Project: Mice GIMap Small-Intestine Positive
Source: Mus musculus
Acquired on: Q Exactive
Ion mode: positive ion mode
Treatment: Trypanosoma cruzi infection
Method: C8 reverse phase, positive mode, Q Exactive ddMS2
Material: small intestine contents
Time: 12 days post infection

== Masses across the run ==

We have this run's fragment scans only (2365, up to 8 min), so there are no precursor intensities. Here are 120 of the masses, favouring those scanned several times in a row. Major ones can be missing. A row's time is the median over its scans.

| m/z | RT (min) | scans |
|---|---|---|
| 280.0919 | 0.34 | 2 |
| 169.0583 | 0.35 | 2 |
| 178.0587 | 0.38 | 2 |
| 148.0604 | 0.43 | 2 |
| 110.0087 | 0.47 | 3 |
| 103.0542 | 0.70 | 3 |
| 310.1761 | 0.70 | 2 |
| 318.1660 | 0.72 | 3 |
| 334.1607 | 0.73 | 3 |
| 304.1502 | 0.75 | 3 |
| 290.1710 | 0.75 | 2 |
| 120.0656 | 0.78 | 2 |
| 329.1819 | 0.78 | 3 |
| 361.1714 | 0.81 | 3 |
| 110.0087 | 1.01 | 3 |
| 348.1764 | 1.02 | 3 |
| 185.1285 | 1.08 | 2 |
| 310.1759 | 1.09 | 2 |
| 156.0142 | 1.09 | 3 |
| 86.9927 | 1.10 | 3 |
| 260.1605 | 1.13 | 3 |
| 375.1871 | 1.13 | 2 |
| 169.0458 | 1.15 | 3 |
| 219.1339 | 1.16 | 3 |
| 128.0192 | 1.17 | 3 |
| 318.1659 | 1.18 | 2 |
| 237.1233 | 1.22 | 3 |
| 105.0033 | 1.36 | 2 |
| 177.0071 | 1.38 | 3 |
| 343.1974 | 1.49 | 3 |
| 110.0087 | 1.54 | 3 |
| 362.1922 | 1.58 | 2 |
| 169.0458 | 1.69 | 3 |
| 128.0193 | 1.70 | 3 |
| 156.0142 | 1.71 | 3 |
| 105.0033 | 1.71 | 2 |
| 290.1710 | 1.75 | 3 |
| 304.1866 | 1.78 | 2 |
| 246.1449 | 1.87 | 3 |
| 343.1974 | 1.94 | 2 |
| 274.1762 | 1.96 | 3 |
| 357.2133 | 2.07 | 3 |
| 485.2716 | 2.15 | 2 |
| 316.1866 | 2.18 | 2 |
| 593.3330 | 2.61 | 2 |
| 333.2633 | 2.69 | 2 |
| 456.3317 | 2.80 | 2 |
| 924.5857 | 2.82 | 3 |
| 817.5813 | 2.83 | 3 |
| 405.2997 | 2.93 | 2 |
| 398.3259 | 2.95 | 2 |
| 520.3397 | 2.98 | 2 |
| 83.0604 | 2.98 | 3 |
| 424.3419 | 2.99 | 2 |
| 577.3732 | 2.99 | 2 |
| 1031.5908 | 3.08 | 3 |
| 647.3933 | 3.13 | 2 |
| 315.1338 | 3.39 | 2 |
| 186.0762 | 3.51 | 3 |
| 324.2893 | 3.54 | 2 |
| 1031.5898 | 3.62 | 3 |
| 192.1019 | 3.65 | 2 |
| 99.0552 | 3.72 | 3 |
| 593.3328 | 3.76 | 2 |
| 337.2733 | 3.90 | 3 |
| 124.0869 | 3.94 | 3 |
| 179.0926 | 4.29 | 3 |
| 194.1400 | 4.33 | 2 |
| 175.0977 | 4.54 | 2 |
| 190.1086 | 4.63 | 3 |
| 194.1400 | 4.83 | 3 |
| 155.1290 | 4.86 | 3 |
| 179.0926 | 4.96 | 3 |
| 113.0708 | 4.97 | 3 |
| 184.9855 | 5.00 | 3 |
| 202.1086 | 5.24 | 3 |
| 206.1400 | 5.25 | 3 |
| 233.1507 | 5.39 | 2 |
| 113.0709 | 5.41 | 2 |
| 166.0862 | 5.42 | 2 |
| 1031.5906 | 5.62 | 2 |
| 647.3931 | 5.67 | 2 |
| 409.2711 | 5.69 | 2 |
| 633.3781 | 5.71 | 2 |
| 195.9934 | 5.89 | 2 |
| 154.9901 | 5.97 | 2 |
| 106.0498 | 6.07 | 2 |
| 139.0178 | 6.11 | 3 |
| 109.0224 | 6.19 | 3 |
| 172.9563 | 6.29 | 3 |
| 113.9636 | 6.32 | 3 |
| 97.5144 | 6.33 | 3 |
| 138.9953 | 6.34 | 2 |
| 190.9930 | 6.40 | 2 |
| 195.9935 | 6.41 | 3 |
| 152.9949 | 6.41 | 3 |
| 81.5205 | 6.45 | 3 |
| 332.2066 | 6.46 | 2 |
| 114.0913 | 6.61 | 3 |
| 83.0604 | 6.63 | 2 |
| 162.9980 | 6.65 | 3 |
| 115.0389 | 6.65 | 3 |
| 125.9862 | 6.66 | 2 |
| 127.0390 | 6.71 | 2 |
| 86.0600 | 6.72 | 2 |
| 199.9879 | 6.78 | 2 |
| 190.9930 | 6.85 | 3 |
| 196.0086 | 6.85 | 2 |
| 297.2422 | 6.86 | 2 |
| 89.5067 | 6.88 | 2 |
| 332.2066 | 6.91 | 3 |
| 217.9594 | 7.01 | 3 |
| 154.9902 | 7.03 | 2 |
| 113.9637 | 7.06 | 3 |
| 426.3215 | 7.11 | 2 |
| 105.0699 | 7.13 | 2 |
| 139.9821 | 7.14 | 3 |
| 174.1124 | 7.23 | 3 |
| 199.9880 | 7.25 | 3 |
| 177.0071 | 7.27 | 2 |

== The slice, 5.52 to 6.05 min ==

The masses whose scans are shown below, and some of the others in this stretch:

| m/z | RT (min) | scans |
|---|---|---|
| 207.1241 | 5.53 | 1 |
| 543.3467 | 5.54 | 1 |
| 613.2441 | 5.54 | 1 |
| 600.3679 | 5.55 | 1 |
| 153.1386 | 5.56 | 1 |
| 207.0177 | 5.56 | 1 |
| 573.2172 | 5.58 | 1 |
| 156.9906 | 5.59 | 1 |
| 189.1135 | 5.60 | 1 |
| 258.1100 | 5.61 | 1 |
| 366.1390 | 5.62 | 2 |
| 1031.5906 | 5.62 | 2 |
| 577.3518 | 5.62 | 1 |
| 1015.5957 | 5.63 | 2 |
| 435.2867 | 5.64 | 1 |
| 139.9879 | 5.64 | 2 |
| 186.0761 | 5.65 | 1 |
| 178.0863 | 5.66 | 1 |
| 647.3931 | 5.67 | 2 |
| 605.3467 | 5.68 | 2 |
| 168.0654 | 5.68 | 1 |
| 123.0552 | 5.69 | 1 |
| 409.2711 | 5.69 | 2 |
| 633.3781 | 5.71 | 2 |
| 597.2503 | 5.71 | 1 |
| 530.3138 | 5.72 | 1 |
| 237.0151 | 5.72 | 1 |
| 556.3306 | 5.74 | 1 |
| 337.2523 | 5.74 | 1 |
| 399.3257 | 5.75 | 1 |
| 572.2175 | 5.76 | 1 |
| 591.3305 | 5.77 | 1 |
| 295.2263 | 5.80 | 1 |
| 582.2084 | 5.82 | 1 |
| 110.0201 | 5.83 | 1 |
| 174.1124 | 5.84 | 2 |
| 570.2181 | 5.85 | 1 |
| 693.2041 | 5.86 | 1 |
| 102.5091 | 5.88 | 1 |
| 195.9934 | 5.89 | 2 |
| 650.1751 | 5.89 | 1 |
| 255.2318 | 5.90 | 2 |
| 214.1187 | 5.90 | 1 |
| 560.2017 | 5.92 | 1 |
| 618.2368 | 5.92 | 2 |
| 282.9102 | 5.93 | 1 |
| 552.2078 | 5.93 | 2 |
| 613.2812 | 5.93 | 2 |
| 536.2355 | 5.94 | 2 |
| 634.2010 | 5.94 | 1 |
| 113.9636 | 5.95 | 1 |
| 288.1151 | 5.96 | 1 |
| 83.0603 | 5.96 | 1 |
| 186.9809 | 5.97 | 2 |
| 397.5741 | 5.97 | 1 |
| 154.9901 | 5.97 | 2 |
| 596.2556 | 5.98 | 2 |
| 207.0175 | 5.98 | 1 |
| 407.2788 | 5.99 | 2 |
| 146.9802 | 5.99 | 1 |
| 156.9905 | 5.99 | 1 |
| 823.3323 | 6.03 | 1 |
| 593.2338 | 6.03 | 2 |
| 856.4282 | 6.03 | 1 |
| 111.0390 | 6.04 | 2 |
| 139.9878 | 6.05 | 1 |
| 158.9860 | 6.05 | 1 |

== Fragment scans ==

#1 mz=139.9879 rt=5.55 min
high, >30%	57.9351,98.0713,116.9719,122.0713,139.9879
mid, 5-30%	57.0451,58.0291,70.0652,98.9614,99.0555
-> No confident formula. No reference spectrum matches.

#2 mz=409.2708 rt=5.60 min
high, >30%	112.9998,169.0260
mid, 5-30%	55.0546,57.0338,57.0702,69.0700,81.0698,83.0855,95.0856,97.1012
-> C20H42O6P+; most likely C20H41O6P as [M+H]+. No structure assigned.
Peak assignments:
- m/z 55.0546 C4H7+
- m/z 57.0338 C3H5O+
- m/z 57.0702 C4H9+
- m/z 69.0700 C5H9+
- m/z 81.0698 C6H9+
- m/z 83.0855 C6H11+
- m/z 95.0856 C7H11+
- m/z 97.1012 C7H13+
- m/z 112.9998 CH6O4P+
- m/z 169.0260 C4H10O5P+
Possible structures for C20H41O6P [M+H]+ (probability):
- 19% CCCCCCCCCCCCCCCC1OCC(COP(=O)(O)OC)O1 (in silico)
- 81% other

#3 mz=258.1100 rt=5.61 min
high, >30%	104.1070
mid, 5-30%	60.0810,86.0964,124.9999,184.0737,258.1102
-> The ion is C8H21NO6P+. Likely class: Glycerophospholipids.
Peak assignments:
- m/z 60.0810 C3H10N+
- m/z 86.0964 C5H12N+
- m/z 104.1070 C5H14NO+
- m/z 124.9999 C2H6O4P+
- m/z 184.0737 C5H15NO4P+ (loss of C3H6O2)
- m/z 258.1102 C8H21NO6P+ (precursor)

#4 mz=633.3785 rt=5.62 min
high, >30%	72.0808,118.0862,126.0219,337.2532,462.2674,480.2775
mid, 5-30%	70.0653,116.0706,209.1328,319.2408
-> Tentative composition C31H57N2O9S+.
Peak assignments:
- m/z 70.0653 C4H8N+
- m/z 72.0808 C4H10N+
- m/z 116.0706 C5H10NO2+
- m/z 118.0862 C5H12NO2+
- m/z 126.0219 C2H8NO3S+
- m/z 319.2408 C16H35N2O2S+
- m/z 337.2532 C24H33O+

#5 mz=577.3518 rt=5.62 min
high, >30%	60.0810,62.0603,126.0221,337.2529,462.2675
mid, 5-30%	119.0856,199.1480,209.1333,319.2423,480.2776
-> Tentative composition C28H53N2O8S+.
Peak assignments:
- m/z 60.0810 C3H10N+
- m/z 62.0603 C2H8NO+
- m/z 119.0856 C9H11+
- m/z 126.0221 C2H8NO3S+
- m/z 199.1480 C15H19+
- m/z 209.1333 C16H17+
- m/z 319.2423 C16H35N2O2S+
- m/z 337.2529 C16H37N2O3S+
- m/z 462.2675 C26H40NO4S+
- m/z 480.2776 C26H42NO5S+
Possible structures for C28H49NO8S [M+NH4]+ (probability):
- 12% CC(CCC(=O)NCCS(=O)(=O)O)C1CCC2C3C(O)CC4CC(OCCO)CCC4(C)C3CC(O)C12C (in silico)
- 88% other

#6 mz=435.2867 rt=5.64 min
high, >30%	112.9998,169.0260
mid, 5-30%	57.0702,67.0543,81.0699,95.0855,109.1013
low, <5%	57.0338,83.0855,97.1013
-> C22H44O6P+; most likely C22H43O6P as [M+H]+. No structure assigned.
Peak assignments:
- m/z 57.0338 C3H5O+
- m/z 57.0702 C4H9+
- m/z 67.0543 C5H7+
- m/z 81.0699 C6H9+
- m/z 83.0855 C6H11+
- m/z 95.0855 C7H11+
- m/z 109.1013 C8H13+
- m/z 112.9998 CH6O4P+
- m/z 169.0260 C4H10O5P+
Possible structures for C22H43O6P [M+H]+ (probability):
- 15% CCCCCCCCC=CCCCCCCC=COCC(O)COP(=O)(O)OC (in silico)
- 85% other

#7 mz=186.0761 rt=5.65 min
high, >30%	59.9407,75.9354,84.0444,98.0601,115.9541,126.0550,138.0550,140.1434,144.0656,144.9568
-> The ion is C8H12NO4+.

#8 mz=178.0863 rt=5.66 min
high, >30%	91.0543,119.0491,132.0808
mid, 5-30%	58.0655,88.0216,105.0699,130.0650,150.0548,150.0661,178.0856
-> The ion is C10H12NO2+.
Peak assignments:
- m/z 58.0655 C3H8N+
- m/z 91.0543 C7H7+ (loss of C3H5NO2)
- m/z 105.0699 C8H9+ (loss of C2H3NO2)
- m/z 119.0491 C8H7O+ (loss of C2H5NO)
- m/z 130.0650 C9H8N+ (loss of CH4O2)
- m/z 132.0808 C9H10N+ (loss of CH2O2)
- m/z 150.0548 C8H8NO2+ (loss of C2H4)
- m/z 178.0856 C10H12NO2+ (precursor)

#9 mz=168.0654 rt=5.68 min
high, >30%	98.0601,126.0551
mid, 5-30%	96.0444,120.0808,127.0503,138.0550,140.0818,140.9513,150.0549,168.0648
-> The ion is C8H10NO3+.
Peak assignments:
- m/z 96.0444 C5H6NO+ (loss of C3H4O2)
- m/z 98.0601 C5H8NO+ (loss of C3H2O2)
- m/z 126.0551 C6H8NO2+ (loss of C2H2O)
- m/z 138.0550 C7H8NO2+ (loss of CH2O)
- m/z 150.0549 C8H8NO2+ (loss of H2O)
- m/z 168.0648 C8H10NO3+ (precursor)

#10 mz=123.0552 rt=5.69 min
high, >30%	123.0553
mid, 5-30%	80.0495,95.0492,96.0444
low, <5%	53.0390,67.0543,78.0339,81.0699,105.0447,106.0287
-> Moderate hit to Nicotinamide, NC(=O)c1cccnc1; C6H6N2O as [M+H]+. The formula is firmer than the structure. The spectrum does not separate it from Isonicotinamide (NC(=O)c1ccncc1).
Peak assignments:
- m/z 53.0390 C4H5+ (loss of C2H2N2O)
- m/z 78.0339 C5H4N+ (loss of CH3NO)
- m/z 80.0495 C5H6N+ (loss of HNCO)
- m/z 96.0444 C5H6NO+ (loss of HCN)
- m/z 105.0447 C6H5N2+ (loss of H2O)
- m/z 106.0287 C6H4NO+ (loss of NH3)
- m/z 123.0553 C6H7N2O+ (precursor)

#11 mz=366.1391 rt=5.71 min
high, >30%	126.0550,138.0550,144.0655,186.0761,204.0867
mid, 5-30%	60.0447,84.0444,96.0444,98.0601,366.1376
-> The ion is C14H24NO10+. Likely class: Organooxygen compounds.
Peak assignments:
- m/z 60.0447 C2H6NO+
- m/z 84.0444 C4H6NO+
- m/z 96.0444 C5H6NO+
- m/z 98.0601 C5H8NO+
- m/z 126.0550 C6H8NO2+
- m/z 138.0550 C7H8NO2+
- m/z 144.0655 C6H10NO3+
- m/z 186.0761 C8H12NO4+
- m/z 204.0867 C8H14NO5+
- m/z 366.1376 C14H24NO10+ (precursor)

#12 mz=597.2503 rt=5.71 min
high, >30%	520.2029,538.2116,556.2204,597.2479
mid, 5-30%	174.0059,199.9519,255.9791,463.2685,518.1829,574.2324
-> No confident formula. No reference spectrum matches.

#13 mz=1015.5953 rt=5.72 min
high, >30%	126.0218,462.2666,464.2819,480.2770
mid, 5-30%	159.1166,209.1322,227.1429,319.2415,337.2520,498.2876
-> By mass alone: 159.1166 C12H15+. No confident formula. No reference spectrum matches.

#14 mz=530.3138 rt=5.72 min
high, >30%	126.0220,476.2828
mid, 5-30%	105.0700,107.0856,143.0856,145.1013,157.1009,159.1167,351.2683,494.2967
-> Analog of Taurocholic acid (CC(CCC(=O)NCCS(=O)(=O)O)C1CCC2C3C(O)CC4CC(O)CCC4(C)C3CC(O)C12C); mass difference +14.0157, +CH2. Ion C27H48NO7S+, neutral C27H47NO7S. Treat the relationship as a lead only.
Peak assignments:
- m/z 105.0700 C8H9+
- m/z 107.0856 C8H11+
- m/z 126.0220 C2H8NO3S+
- m/z 143.0856 C11H11+
- m/z 145.1013 C11H13+
- m/z 157.1009 C12H13+
- m/z 159.1167 C12H15+
- m/z 351.2683 C25H35O+

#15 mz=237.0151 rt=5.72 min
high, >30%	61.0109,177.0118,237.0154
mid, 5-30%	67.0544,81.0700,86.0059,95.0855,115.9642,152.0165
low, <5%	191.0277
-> Tentatively 2-(4,5-dihydro-1,3-thiazol-2-yl)-1,3-benzothiazol-6-ol, Oc1ccc2nc(C3=NCCS3)sc2c1 (C10H8N2OS2, [M+H]+). Likely class: Benzothiazoles.
Peak assignments:
- m/z 61.0109 C2H5S+
- m/z 86.0059 C3H4NS+
- m/z 152.0165 C7H6NOS+ (loss of C3H3NS)
- m/z 177.0118 C8H5N2OS+ (loss of C2H4S)
- m/z 191.0277 C9H7N2OS+ (loss of CH2S)
- m/z 237.0154 C10H9N2OS2+ (precursor)
Possible structures for C10H8N2OS2 [M+H]+ (probability):
- 51% 2-(4,5-dihydro-1,3-thiazol-2-yl)-1,3-benzothiazol-6-ol, Oc1ccc2nc(C3=NCCS3)sc2c1
- 4% 2-(4,5-dihydro-1,3-thiazol-2-yl)-1,2-benzothiazol-3-one, O=c1c2ccccc2sn1C1=NCCS1
- 4% 2-(4,5-dihydro-1,3-thiazol-2-yl)-1,3-benzothiazol-4-ol, Oc1cccc2sc(C3=NCCS3)nc12
- 41% other

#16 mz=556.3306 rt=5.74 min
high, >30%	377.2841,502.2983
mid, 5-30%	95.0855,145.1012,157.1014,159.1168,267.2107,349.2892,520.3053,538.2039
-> C29H50NO7S+; most likely C29H49NO7S as [M+H]+. No structure assigned. Likely class: Steroids and steroid derivatives.
Peak assignments:
- m/z 95.0855 C7H11+
- m/z 145.1012 C11H13+
- m/z 157.1014 C12H13+
- m/z 159.1168 C12H15+
- m/z 267.2107 C20H27+
- m/z 349.2892 C26H37+
- m/z 377.2841 C27H37O+
- m/z 502.2983 C29H44NO4S+ (loss of 3 H2O)

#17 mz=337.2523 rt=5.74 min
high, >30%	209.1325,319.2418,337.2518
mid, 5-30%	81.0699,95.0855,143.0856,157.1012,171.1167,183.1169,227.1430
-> Tentative composition C24H33O+.
Peak assignments:
- m/z 81.0699 C6H9+
- m/z 95.0855 C7H11+
- m/z 143.0856 C11H11+
- m/z 157.1012 C12H13+
- m/z 171.1167 C13H15+
- m/z 183.1169 C14H15+
- m/z 209.1325 C16H17+
- m/z 227.1430 C16H19O+
- m/z 319.2418 C24H31+ (loss of H2O)
- m/z 337.2518 C24H33O+ (precursor)

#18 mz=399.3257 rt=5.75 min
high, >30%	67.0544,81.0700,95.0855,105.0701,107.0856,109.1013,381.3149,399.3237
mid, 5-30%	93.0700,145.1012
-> The ion is C27H43O2+. Likely class: Steroids and steroid derivatives.
Peak assignments:
- m/z 67.0544 C5H7+
- m/z 81.0700 C6H9+
- m/z 93.0700 C7H9+
- m/z 95.0855 C7H11+
- m/z 105.0701 C8H9+
- m/z 107.0856 C8H11+
- m/z 109.1013 C8H13+
- m/z 145.1012 C11H13+
- m/z 381.3149 C27H41O+ (loss of H2O)
- m/z 399.3237 C27H43O2+ (precursor)

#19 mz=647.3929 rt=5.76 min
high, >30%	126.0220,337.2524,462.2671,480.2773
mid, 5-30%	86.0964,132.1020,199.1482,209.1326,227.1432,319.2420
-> By mass alone: 132.1020 C6H14NO2+, 86.0964 C5H12N+. Often a marker: 86.0964 (leucine or isoleucine immonium); isomers are possible. No confident formula. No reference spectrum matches.

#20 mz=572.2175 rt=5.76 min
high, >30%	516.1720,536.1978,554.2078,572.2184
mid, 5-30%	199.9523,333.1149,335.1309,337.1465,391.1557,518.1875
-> Losses from the precursor: H2O to 554.2078, 2 H2O to 536.1978, 3 H2O to 518.1875. No confident formula. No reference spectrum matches.

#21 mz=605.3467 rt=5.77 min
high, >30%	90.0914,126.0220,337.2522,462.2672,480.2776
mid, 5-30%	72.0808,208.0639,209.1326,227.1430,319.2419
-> Tentative composition C29H53N2O9S+.
Peak assignments:
- m/z 72.0808 C4H10N+
- m/z 90.0914 C4H12NO+
- m/z 126.0220 C2H8NO3S+
- m/z 208.0639 C7H14NO4S+
- m/z 227.1430 C16H19O+
- m/z 337.2522 C16H37N2O3S+
- m/z 462.2672 C26H40NO4S+
- m/z 480.2776 C26H42NO5S+

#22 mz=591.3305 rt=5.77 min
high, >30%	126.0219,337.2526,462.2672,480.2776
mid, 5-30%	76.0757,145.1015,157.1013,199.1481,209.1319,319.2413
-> By mass alone: 157.1013 C12H13+, 145.1015 C11H13+, 76.0757 C3H10NO+. No confident formula. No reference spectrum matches.

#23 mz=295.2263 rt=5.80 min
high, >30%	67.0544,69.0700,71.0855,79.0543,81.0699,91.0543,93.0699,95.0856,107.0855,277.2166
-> The ion is C18H31O3+.
Peak assignments:
- m/z 67.0544 C5H7+
- m/z 69.0700 C5H9+
- m/z 71.0855 C5H11+
- m/z 79.0543 C6H7+
- m/z 81.0699 C6H9+
- m/z 91.0543 C7H7+
- m/z 93.0699 C7H9+
- m/z 95.0856 C7H11+
- m/z 107.0855 C8H11+
- m/z 277.2166 C18H29O2+ (loss of H2O)

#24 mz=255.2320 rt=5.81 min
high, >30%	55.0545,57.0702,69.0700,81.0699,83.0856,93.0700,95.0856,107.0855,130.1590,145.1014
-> By mass alone: 95.0856 C7H11+, 83.0856 C6H11+, 81.0699 C6H9+, 69.0700 C5H9+, 57.0702 C4H9+, 55.0545 C4H7+. No confident formula. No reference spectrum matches.

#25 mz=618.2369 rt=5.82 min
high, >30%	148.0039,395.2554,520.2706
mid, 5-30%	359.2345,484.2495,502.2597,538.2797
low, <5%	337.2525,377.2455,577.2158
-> [M+Na]+ of C26H45NO10S2; a weak lead is 3-Sulfocholyltaurine, CC(CCC(=O)NCCS(=O)(=O)O)C1CCC2C3C(O)CC4CC(OS(=O)(=O)O)CCC4(C)C3CC(O)C12C or something close to it. Likely class: Steroids and steroid derivatives.
Peak assignments:
- m/z 484.2495 C25H40O7S+•
- m/z 502.2597 C25H42O8S+•
- m/z 520.2706 C26H43NNaO6S+ (loss of H2O4S)
- m/z 538.2797 C26H45NNaO7S+ (loss of SO3)
Possible structures for C26H45NO10S2 [M+Na]+ (probability):
- 14% 3-Sulfocholyltaurine, CC(CCC(=O)NCCS(=O)(=O)O)C1CCC2C3C(O)CC4CC(OS(=O)(=O)O)CCC4(C)C3CC(O)C12C
- 9% CC(CCC(=O)NCCS(=O)(=O)O)C1CCC2C3C(OS(=O)(=O)O)CC4CC(O)CCC4(C)C3CC(O)C12C
- 7% CC(CCC(=O)NCCS(=O)(=O)O)C1CCC2C3C(OS(=O)(=O)O)C(O)C4CC(O)CCC4(C)C3CCC12C
- 70% other

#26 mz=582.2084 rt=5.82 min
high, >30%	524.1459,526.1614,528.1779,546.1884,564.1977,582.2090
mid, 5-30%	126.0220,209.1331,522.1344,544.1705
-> Losses from the precursor: H2O to 564.1977, 2 H2O to 546.1884, 3 H2O to 528.1779. Tentative formulas, best first: C32H33NNaO8+ 0.31. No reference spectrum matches.

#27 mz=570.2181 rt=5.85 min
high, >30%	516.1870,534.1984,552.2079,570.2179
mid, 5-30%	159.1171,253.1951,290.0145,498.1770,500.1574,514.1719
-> Formula only (level 4): ion C26H36NO13+; adduct uncertain.
Peak assignments:
- m/z 159.1171 C12H15+
- m/z 253.1951 C19H25+
- m/z 290.0145 C9H8NO10+
- m/z 498.1770 C26H28NO9+
- m/z 516.1870 C26H30NO10+ (loss of 3 H2O)
- m/z 534.1984 C26H32NO11+ (loss of 2 H2O)
- m/z 552.2079 C26H34NO12+ (loss of H2O)
- m/z 570.2179 C26H36NO13+ (precursor)

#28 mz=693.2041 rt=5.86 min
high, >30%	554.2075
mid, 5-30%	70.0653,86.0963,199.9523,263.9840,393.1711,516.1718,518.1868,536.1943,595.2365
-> By mass alone: 86.0963 C5H12N+, 70.0653 C4H8N+. No confident formula. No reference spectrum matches.

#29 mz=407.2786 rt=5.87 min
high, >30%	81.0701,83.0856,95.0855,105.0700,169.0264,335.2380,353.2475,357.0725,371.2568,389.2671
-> The ion is C24H39O5+. Likely class: Steroids and steroid derivatives.
Peak assignments:
- m/z 81.0701 C6H9+
- m/z 83.0856 C6H11+
- m/z 95.0855 C7H11+
- m/z 105.0700 C8H9+
- m/z 335.2380 C24H31O+
- m/z 353.2475 C24H33O2+ (loss of 3 H2O)

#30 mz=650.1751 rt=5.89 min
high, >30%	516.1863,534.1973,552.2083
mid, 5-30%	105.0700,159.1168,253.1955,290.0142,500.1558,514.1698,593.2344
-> By mass alone: 159.1168 C12H15+, 105.0700 C8H9+. No confident formula. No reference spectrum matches.

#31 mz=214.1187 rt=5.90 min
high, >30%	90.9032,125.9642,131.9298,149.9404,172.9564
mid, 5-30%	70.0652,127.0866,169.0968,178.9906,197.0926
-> Tentative composition C9H16N3O3+. The call may need more than this one scan. Much of the strong signal is not assigned to this ion.

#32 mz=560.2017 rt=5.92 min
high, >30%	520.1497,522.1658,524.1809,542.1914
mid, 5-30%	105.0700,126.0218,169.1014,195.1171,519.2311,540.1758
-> Losses from the precursor: H2O to 542.1914, 2 H2O to 524.1809. By mass alone: 169.1014 C13H13+, 105.0700 C8H9+. Tentative formulas, best first: C30H30N3O8+ 0.19. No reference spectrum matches.

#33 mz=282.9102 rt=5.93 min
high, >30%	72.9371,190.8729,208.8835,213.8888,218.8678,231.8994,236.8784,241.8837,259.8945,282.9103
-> Likely inorganic or metal-containing ion.

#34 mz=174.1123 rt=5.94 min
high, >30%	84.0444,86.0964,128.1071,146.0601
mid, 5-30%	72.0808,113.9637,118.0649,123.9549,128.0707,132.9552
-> C8H16NO3+; most likely C8H15NO3 as [M+H]+. No structure assigned. Likely class: Carboxylic acids and derivatives.
Peak assignments:
- m/z 72.0808 C4H10N+
- m/z 84.0444 C4H6NO+ (loss of C4H10O2)
- m/z 86.0964 C5H12N+ (loss of C3H4O3)
- m/z 128.0707 C6H10NO2+ (loss of C2H6O)
- m/z 128.1071 C7H14NO+ (loss of CH2O2)
Possible structures for C8H15NO3 [M+H]+ (probability):
- 22% N-acetyl-l-leucine, CC(=O)NC(CC(C)C)C(=O)O
- 16% N-Acetyl-allo-isoleucine, CCC(C)C(NC(C)=O)C(=O)O
- 5% N-acetyl-d-norleucine, CCCCC(NC(C)=O)C(=O)O
- 57% other

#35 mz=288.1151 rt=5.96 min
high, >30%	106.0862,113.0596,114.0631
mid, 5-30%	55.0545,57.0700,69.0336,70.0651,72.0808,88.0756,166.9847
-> By mass alone: 106.0862 C4H12NO2+, 88.0756 C4H10NO+, 72.0808 C4H10N+, 70.0651 C4H8N+, 69.0336 C4H5O+, 57.0700 C4H9+, 55.0545 C4H7+. Often a marker: 70.0651 (proline immonium); isomers are possible. No confident formula. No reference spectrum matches.

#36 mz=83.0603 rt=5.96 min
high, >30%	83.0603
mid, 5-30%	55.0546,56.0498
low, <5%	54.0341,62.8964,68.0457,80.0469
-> C4H7N2+; most likely C4H6N2 as [M+H]+. No structure assigned.
Peak assignments:
- m/z 54.0341 C3H4N+ (loss of CH3N)
- m/z 56.0498 C3H6N+ (loss of HCN)
- m/z 83.0603 C4H7N2+ (precursor)
Possible structures for C4H6N2 [M+H]+ (probability):
- 17% Fomepizole, Cc1cn[nH]c1
- 4% 4-methylimidazole, Cc1cnc[nH]1
- 79% other

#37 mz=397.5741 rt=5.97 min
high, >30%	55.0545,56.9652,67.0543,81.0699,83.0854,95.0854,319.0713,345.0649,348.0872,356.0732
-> By mass alone: 95.0854 C7H11+, 83.0854 C6H11+, 81.0699 C6H9+, 67.0543 C5H7+, 55.0545 C4H7+. No confident formula. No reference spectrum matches.

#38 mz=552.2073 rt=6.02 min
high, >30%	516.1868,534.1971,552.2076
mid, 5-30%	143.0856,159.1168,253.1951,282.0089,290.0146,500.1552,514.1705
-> Level 4: C26H34NO12+.
Peak assignments:
- m/z 143.0856 C11H11+
- m/z 159.1168 C12H15+
- m/z 253.1951 C19H25+
- m/z 282.0089 C7H8NO11+
- m/z 290.0146 C9H8NO10+
- m/z 500.1552 C25H26NO10+
- m/z 516.1868 C26H30NO10+ (loss of 2 H2O)
- m/z 534.1971 C26H32NO11+ (loss of H2O)
- m/z 552.2076 C26H34NO12+ (precursor)

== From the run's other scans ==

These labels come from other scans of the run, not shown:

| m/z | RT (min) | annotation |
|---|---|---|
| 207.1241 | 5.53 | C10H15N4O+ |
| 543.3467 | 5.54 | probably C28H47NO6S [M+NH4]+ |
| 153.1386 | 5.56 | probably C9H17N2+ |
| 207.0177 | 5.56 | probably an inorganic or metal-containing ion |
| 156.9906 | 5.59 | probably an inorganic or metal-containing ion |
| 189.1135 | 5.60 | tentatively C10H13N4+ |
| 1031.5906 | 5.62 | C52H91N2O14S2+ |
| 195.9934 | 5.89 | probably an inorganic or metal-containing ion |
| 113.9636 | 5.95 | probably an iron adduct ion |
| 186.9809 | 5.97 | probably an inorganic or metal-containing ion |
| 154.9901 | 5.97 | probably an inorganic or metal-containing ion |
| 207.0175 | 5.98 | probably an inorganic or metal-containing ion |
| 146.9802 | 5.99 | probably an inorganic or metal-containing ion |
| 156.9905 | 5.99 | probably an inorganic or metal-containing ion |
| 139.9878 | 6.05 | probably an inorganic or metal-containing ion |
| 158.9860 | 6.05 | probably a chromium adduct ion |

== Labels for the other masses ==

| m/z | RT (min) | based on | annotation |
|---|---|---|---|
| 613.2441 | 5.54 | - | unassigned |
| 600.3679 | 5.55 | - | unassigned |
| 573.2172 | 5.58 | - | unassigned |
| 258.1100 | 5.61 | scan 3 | C8H21NO6P+ |
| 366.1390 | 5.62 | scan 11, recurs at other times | C14H24NO10+ (perhaps background, or a peak's tail) |
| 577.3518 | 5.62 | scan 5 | tentatively C28H53N2O8S+ |
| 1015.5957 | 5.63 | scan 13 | unassigned |
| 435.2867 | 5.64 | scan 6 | probably C22H43O6P [M+H]+ |
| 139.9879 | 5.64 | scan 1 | unassigned |
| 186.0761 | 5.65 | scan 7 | probably C8H12NO4+ |
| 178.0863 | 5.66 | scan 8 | C10H12NO2+ |
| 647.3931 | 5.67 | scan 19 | unassigned |
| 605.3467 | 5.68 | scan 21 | tentatively C29H53N2O9S+ |
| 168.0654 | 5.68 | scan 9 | C8H10NO3+ |
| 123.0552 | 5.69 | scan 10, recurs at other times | tentatively Nicotinamide or an isomer, C6H6N2O [M+H]+ (perhaps background, or a peak's tail) |
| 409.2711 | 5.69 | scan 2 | probably C20H41O6P [M+H]+ |
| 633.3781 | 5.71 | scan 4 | tentatively C31H57N2O9S+ |
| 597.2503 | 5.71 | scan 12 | unassigned |
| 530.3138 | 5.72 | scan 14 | C27H48NO7S+ |
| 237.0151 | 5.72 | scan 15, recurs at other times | tentatively 2-(4,5-dihydro-1,3-thiazol-2-yl)-1,3-benzothiazol-6-ol, C10H8N2OS2 [M+H]+ (perhaps background, or a peak's tail) |
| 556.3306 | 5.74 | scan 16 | probably C29H49NO7S [M+H]+ |
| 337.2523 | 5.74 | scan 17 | tentatively C24H33O+ |
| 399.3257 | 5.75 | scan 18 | C27H43O2+ |
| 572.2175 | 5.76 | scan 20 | unassigned |
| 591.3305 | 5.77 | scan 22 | unassigned |
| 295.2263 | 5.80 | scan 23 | C18H31O3+ |
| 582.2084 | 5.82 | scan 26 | unassigned |
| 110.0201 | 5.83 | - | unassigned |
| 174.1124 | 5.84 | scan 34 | probably C8H15NO3 [M+H]+ |
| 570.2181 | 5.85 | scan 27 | C26H36NO13+ |
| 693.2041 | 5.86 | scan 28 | unassigned |
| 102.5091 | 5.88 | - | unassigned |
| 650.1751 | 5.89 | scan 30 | unassigned |
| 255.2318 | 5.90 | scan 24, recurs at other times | unassigned (perhaps background, or a peak's tail) |
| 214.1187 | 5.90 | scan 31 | tentatively C9H16N3O3+ (the spectrum may be mixed) |
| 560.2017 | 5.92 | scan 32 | unassigned |
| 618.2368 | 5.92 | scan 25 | tentatively 3-Sulfocholyltaurine or an isomer, C26H45NO10S2 [M+Na]+ |
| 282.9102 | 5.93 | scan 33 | probably an inorganic or metal-containing ion |
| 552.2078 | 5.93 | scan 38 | C26H34NO12+ |
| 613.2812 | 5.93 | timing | probably [M+NH4]+ of the molecule that gives 618.2368 (tentatively 3-Sulfocholyltaurine or an isomer) |
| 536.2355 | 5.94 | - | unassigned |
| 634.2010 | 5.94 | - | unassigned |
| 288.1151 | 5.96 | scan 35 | unassigned |
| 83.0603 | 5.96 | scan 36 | probably C4H6N2 [M+H]+ |
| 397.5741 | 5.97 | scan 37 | unassigned |
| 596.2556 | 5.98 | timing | probably [M+H]+ of the molecule that gives 618.2368 (tentatively 3-Sulfocholyltaurine or an isomer) |
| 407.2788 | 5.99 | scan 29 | C24H39O5+ |
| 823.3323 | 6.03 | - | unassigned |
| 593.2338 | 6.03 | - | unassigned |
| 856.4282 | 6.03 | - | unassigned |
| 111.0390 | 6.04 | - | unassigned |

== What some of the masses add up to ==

- At 5.92 min, 3 masses probably come from one molecule, tentatively 3-Sulfocholyltaurine or an isomer (C26H45NO10S2): 618.2368 [M+Na]+, 596.2556 [M+H]+ and 613.2812 [M+NH4]+.